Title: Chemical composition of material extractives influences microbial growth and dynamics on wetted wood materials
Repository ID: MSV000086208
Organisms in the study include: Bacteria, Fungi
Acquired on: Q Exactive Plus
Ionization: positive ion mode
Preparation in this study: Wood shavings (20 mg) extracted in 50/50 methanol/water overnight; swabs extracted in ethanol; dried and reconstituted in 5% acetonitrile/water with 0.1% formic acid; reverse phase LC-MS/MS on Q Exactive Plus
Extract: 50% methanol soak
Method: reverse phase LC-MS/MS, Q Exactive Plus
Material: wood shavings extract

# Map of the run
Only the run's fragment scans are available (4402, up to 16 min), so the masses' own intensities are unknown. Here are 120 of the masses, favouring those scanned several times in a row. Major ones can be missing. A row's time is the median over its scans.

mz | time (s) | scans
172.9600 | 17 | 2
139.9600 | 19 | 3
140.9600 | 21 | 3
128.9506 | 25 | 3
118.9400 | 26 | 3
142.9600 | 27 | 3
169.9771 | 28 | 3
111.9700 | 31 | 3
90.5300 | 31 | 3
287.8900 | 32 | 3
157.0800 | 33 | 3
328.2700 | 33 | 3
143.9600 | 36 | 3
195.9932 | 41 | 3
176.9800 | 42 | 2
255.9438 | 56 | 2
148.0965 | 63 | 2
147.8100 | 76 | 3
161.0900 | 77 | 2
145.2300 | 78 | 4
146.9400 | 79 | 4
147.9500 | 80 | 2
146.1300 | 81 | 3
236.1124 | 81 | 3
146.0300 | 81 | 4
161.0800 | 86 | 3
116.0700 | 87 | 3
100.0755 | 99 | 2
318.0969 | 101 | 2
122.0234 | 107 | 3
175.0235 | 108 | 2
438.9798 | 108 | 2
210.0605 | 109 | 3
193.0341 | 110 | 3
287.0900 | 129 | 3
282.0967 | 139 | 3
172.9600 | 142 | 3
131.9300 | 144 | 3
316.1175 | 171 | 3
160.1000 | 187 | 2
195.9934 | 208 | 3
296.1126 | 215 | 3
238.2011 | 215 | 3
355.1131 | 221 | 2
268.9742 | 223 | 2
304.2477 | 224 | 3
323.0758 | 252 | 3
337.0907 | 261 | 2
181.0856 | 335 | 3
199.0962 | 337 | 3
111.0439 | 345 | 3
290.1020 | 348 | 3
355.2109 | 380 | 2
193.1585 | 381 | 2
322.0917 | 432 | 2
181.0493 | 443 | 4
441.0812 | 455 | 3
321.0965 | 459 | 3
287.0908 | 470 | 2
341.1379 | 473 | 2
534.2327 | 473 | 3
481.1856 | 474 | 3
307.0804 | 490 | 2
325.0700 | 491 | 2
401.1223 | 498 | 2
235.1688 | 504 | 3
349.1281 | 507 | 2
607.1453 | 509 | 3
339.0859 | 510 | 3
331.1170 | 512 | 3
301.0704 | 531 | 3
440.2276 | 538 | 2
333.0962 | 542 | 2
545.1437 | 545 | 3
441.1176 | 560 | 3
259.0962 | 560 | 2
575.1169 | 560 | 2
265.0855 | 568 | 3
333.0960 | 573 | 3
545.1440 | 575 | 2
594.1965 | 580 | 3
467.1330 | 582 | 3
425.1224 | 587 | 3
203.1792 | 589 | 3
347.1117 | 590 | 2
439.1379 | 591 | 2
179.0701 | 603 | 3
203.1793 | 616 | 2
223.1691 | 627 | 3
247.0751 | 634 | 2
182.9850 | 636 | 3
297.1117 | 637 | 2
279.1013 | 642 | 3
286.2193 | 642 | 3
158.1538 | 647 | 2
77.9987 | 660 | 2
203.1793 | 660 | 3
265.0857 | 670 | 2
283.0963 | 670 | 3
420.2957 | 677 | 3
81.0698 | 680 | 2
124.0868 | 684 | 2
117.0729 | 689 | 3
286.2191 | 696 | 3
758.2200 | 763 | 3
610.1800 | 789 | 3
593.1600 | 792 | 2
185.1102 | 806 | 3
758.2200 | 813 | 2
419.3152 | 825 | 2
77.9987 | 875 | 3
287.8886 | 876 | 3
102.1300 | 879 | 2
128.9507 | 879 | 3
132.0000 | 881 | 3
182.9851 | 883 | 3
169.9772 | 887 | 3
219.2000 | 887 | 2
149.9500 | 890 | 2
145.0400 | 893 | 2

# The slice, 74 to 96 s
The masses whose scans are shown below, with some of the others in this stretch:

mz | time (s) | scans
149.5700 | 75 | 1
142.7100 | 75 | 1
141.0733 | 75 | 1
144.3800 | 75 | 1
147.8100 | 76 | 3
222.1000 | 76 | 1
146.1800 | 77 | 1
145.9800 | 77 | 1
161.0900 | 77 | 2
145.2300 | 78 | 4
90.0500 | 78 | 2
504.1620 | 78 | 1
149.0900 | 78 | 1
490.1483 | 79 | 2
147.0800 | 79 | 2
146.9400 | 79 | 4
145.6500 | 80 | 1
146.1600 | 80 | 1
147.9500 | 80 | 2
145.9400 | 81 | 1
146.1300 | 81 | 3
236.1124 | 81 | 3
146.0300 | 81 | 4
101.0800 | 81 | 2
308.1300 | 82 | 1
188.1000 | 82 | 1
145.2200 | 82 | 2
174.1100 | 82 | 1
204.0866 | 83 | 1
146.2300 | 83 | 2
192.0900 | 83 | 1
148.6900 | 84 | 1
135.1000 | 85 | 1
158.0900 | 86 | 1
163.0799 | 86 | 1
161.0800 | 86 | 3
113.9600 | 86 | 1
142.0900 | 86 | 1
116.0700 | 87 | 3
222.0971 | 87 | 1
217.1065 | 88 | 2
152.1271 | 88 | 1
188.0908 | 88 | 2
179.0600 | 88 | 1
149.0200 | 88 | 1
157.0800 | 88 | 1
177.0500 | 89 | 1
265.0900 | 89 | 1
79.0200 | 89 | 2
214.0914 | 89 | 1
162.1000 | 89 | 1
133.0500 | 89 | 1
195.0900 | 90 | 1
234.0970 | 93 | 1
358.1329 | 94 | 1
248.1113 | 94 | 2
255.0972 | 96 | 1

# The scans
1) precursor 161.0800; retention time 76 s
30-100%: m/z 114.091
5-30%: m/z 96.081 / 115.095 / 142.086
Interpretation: Fragments with one fitting formula: 96.081 C6H10N+.

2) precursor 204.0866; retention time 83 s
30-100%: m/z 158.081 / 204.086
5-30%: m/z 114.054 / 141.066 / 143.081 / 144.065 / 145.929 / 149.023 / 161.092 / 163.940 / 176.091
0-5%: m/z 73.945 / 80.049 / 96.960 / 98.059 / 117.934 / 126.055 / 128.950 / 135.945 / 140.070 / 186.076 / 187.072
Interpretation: C8H14NO5+; most likely C8H13NO5 as [M+H]+. No structure assigned. Estimated probability 0.82. Likely class: Carboxylic acids and derivatives.
Peak assignments:
- 204.086: precursor
- 186.076: C8H12NO4+ (loss of H2O)
- 176.091: C7H14NO4+ (loss of CO)
- 158.081: C7H12NO3+ (loss of CH2O2)
- 144.065: C6H10NO3+ (loss of C2H4O2)
- 140.070: C7H10NO2+ (loss of CH2O2 + H2O)
- 126.055: C6H8NO2+ (loss of C2H6O3)
- 114.054: C5H8NO2+ (loss of C3H6O3)
- 98.059: C5H8NO+ (loss of C3H6O4)
- 80.049: C5H6N+ (loss of C3H8O5)

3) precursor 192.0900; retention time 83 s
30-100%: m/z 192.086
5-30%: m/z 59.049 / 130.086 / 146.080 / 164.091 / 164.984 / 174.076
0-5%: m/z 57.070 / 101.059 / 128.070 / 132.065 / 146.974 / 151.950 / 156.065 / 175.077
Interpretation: Fragments with one fitting formula: 59.049 C3H7O+, 57.070 C4H9+.

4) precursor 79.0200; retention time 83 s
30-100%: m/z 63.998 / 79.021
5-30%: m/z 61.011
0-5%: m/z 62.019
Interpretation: Ion formula C2H7OS+; adduct and structure open. Estimated probability 0.91.
Peak assignments:
- 79.021: precursor
- 61.011: C2H5S+ (loss of H2O)
Chance of each structure for C2H6OS [M+H]+:
- 15% Dimethyl sulfoxide, C[S+](C)[O-]
- 7% 2-Mercaptoethanol, OCCS
- 4% methylsulfanyloxymethane, COSC
- 4% C=S(C)O
- 4% 1-sulfanylethanol, CC(O)S
- 66% not listed

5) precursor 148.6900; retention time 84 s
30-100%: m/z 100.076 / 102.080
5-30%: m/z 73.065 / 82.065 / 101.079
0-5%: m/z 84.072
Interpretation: Unknown.

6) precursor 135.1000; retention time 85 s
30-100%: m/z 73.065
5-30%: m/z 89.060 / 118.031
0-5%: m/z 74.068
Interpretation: C6H15O3+; most likely C6H14O3 as [M+H]+. No structure assigned. Estimated probability 0.85. Likely class: Organooxygen compounds.
Peak assignments:
- 89.060: C4H9O2+ (loss of C2H6O)
- 73.065: C4H9O+ (loss of C2H6O2)
Chance of each structure for C6H14O3 [M+H]+:
- 22% 2-(2-Ethoxyethoxy)ethanol, CCOCCOCCO
- 78% not listed

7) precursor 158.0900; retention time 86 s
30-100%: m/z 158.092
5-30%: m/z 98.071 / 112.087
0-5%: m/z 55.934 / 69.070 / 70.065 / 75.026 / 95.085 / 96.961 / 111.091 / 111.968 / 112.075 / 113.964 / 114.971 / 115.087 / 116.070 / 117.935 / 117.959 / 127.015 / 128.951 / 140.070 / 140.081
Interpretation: Fragments with one fitting formula: 140.081 C6H10N3O+, 112.075 C6H10NO+.

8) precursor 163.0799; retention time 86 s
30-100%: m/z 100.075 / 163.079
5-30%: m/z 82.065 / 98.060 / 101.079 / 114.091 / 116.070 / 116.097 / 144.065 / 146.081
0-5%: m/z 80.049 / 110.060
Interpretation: No confident match or formula.

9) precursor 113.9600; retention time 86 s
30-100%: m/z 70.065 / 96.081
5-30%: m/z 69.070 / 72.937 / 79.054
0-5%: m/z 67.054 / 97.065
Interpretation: No annotation.

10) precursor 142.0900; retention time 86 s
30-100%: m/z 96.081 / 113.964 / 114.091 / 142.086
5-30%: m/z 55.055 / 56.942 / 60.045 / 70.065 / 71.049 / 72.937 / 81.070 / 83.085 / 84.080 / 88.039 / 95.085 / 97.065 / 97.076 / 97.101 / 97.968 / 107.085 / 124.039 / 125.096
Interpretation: Not annotated.

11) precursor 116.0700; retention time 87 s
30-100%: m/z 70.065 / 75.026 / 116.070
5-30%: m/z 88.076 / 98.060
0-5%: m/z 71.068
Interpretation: [M+H]+ of C5H9NO2; best candidate, uncertain: Proline, O=C(O)C1CCCN1. Estimated probability 0.67.
Peak assignments:
- 116.070: precursor
- 98.060: C5H8NO+ (loss of H2O)
- 88.076: C4H10NO+ (loss of CO)
- 70.065: C4H8N+ (loss of CH2O2)
Chance of each structure for C5H9NO2 [M+H]+:
- 67% Proline, O=C(O)C1CCCN1
- 33% not listed

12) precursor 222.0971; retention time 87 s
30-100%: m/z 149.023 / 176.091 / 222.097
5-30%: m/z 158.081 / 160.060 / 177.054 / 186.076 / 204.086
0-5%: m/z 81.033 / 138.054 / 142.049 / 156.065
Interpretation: C8H16NO6+; most likely C8H15NO6 as [M+H]+. No structure assigned.

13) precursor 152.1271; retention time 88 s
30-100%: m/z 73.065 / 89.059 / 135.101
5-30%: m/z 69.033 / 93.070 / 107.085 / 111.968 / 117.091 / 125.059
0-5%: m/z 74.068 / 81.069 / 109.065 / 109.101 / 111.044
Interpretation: [M+NH4]+ of C6H14O3; best candidate, uncertain: 2-(2-Ethoxyethoxy)ethanol, CCOCCOCCO. Estimated probability 0.50.
Peak assignments:
- 135.101: C6H15O3+ (loss of NH3)
- 117.091: C6H13O2+ (loss of H2O + NH3)
- 89.059: C4H9O2+
- 81.069: C6H9+
- 73.065: C4H9O+
- 69.033: C4H5O+
Chance of each structure for C6H14O3 [M+NH4]+:
- 50% 2-(2-Ethoxyethoxy)ethanol, CCOCCOCCO
- 50% not listed

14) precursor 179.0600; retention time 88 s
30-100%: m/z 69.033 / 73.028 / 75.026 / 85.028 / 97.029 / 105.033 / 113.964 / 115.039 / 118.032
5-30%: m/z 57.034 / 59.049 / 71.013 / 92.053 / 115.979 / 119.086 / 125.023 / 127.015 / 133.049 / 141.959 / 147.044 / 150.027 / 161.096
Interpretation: Fragments with one fitting formula: 85.028 C4H5O2+, 73.028 C3H5O2+, 71.013 C3H3O2+, 69.033 C4H5O+, 59.049 C3H7O+, 57.034 C3H5O+.

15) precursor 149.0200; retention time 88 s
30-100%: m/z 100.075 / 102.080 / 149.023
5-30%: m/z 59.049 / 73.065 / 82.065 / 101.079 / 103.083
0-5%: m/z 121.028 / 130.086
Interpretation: No confident match or formula.

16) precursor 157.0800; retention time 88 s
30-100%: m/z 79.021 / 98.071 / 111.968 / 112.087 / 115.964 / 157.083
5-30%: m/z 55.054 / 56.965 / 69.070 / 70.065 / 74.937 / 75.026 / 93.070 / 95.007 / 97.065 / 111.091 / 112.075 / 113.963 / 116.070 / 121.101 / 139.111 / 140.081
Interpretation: Fragments with one fitting formula: 111.091 C6H11N2+, 93.070 C7H9+, 70.065 C4H8N+, 69.070 C5H9+, 55.054 C4H7+.

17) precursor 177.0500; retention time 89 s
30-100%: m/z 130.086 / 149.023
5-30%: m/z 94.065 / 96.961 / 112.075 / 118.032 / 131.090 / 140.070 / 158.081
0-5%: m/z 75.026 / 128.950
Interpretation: Unassigned.

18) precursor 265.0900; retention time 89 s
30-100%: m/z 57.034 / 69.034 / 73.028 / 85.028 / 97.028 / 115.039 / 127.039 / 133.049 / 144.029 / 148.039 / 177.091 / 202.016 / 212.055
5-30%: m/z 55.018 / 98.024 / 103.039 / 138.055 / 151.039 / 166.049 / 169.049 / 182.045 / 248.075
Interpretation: Ion formula C10H17O8+; adduct and structure open. Estimated probability 0.97.
Peak assignments:
- 169.049: C8H9O4+
- 151.039: C8H7O3+
- 133.049: C5H9O4+ (loss of C5H8O4)
- 127.039: C6H7O3+ (loss of C4H10O5)
- 115.039: C5H7O3+ (loss of C5H10O5)
- 103.039: C4H7O3+ (loss of C6H10O5)
- 97.028: C5H5O2+ (loss of C5H12O6)
- 85.028: C4H5O2+ (loss of C6H12O6)
- 73.028: C3H5O2+ (loss of C7H12O6)
- 69.034: C4H5O+ (loss of C6H12O7)
- 57.034: C3H5O+
- 55.018: C3H3O+

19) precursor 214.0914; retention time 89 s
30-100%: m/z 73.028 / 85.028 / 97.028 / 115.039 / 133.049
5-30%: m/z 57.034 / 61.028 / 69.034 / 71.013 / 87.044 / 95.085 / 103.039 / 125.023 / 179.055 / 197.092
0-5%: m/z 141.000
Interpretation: C6H16NO7+; most likely C6H12O7 as [M+NH4]+. No structure assigned. Estimated probability 0.99.
Peak assignments:
- 179.055: C6H11O6+ (loss of H2O + NH3)
- 133.049: C5H9O4+
- 125.023: C6H5O3+
- 115.039: C5H7O3+
- 103.039: C4H7O3+
- 97.028: C5H5O2+
- 87.044: C4H7O2+
- 85.028: C4H5O2+
- 73.028: C3H5O2+
- 71.013: C3H3O2+
- 69.034: C4H5O+
- 61.028: C2H5O2+ (loss of C4H11NO5)
- 57.034: C3H5O+
Chance of each structure for C6H12O7 [M+NH4]+:
- 49% Gluconic acid, O=C(O)C(O)C(O)C(O)C(O)CO
- 7% 1-(dioxiran-3-yl)pentane-1,2,3,4,5-pentol, OCC(O)C(O)C(O)C(O)C1OO1
- 6% 2,3,4,4,5-pentahydroxyhexanoic acid, CC(O)C(O)(O)C(O)C(O)C(=O)O
- 6% 2,3,4,4,6-pentahydroxyhexanoic acid, O=C(O)C(O)C(O)C(O)(O)CCO
- 32% not listed

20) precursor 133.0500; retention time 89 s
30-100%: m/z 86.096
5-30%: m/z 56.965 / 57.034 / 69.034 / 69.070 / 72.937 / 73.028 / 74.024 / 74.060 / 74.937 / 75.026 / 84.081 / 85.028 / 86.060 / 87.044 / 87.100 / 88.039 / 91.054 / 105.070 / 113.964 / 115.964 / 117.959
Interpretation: Losses from the precursor: CH2O2 to 87.044, CH2O2 + H2O to 69.034. Fragments with one fitting formula: 91.054 C7H7+, 88.039 C3H6NO2+, 87.044 C4H7O2+, 85.028 C4H5O2+, 74.024 C2H4NO2+, 73.028 C3H5O2+, 69.034 C4H5O+, 57.034 C3H5O+.

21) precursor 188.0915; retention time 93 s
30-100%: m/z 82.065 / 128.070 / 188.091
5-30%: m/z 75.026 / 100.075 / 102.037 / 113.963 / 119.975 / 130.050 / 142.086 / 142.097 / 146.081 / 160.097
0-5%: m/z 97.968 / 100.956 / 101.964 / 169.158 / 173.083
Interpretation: C8H14NO4+; most likely C8H13NO4 as [M+H]+. No structure assigned. Estimated probability 0.83. Likely class: Carboxylic acids and derivatives.
Peak assignments:
- 188.091: precursor
- 160.097: C7H14NO3+ (loss of CO)
- 146.081: C6H12NO3+ (loss of C2H2O)
- 142.086: C7H12NO2+ (loss of CH2O2)
- 130.050: C5H8NO3+ (loss of C3H6O)
- 128.070: C6H10NO2+ (loss of C2H4O2)
- 100.075: C5H10NO+ (loss of C3H4O3)
- 82.065: C5H8N+ (loss of C3H6O4)

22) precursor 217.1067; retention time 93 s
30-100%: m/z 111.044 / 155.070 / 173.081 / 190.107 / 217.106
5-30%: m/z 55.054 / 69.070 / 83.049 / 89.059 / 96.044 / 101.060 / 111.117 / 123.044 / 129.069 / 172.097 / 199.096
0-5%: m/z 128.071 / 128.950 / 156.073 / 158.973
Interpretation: Ion formula C10H17O5+; adduct and structure open. Estimated probability 0.99.
Peak assignments:
- 217.106: precursor
- 199.096: C10H15O4+ (loss of H2O)
- 173.081: C8H13O4+ (loss of C2H4O)
- 155.070: C8H11O3+ (loss of C2H6O2)
- 123.044: C7H7O2+
- 111.117: C8H15+ (loss of C2H2O5)
- 111.044: C6H7O2+ (loss of C4H10O3)
- 101.060: C5H9O2+ (loss of C5H8O3)
- 89.059: C4H9O2+ (loss of C6H8O3)
- 83.049: C5H7O+ (loss of C5H10O4)
- 69.070: C5H9+ (loss of C5H8O5)
- 55.054: C4H7+ (loss of C6H10O5)

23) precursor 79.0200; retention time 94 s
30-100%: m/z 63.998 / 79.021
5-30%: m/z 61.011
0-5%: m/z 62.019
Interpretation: Ion formula C2H7OS+; adduct and structure open. Estimated probability 0.91.
Peak assignments:
- 79.021: precursor
- 61.011: C2H5S+ (loss of H2O)
Chance of each structure for C2H6OS [M+H]+:
- 15% Dimethyl sulfoxide, C[S+](C)[O-]
- 7% 2-Mercaptoethanol, OCCS
- 4% methylsulfanyloxymethane, COSC
- 4% C=S(C)O
- 4% 1-sulfanylethanol, CC(O)S
- 66% not listed

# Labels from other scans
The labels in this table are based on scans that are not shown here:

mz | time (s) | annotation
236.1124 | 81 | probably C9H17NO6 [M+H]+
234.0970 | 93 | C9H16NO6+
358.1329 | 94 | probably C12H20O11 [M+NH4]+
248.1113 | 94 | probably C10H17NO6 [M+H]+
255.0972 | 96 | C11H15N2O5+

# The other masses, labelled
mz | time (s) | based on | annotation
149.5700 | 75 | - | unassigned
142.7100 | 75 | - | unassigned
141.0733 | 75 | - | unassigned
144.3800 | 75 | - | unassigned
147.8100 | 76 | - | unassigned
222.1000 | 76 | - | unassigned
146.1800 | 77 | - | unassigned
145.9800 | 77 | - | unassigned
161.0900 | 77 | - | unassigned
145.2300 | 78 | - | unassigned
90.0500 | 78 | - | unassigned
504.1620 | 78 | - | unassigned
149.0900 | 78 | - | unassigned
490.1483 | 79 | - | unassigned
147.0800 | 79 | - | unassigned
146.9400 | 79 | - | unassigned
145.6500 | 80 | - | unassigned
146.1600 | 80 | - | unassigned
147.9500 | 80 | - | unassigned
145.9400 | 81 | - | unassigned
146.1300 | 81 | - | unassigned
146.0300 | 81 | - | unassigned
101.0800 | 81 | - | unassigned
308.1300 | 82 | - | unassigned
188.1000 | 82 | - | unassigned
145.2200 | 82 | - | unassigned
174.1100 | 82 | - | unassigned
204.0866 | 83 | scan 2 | probably C8H13NO5 [M+H]+
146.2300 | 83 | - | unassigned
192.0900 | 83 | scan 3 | unassigned
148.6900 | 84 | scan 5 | unassigned
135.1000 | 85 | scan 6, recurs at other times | probably C6H14O3 [M+H]+ (perhaps background, or a peak's tail)
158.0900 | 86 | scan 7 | unassigned
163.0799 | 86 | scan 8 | unassigned
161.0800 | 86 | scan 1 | unassigned
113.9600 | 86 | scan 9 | unassigned
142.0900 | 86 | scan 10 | unassigned
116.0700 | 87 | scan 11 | tentatively Proline, C5H9NO2 [M+H]+
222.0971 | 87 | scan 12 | probably C8H15NO6 [M+H]+
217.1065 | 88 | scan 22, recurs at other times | C10H17O5+ (perhaps background, or a peak's tail)
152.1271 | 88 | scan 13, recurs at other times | tentatively 2-(2-Ethoxyethoxy)ethanol, C6H14O3 [M+NH4]+, usually a lab contaminant (perhaps background, or a peak's tail)
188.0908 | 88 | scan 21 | probably C8H13NO4 [M+H]+
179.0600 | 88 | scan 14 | unassigned
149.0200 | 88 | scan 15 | unassigned
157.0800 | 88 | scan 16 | unassigned
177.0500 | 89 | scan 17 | unassigned
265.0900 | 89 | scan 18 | C10H17O8+
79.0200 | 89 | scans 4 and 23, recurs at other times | C2H7OS+ (perhaps background, or a peak's tail)
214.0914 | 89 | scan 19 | probably C6H12O7 [M+NH4]+
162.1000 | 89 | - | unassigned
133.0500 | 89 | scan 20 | unassigned
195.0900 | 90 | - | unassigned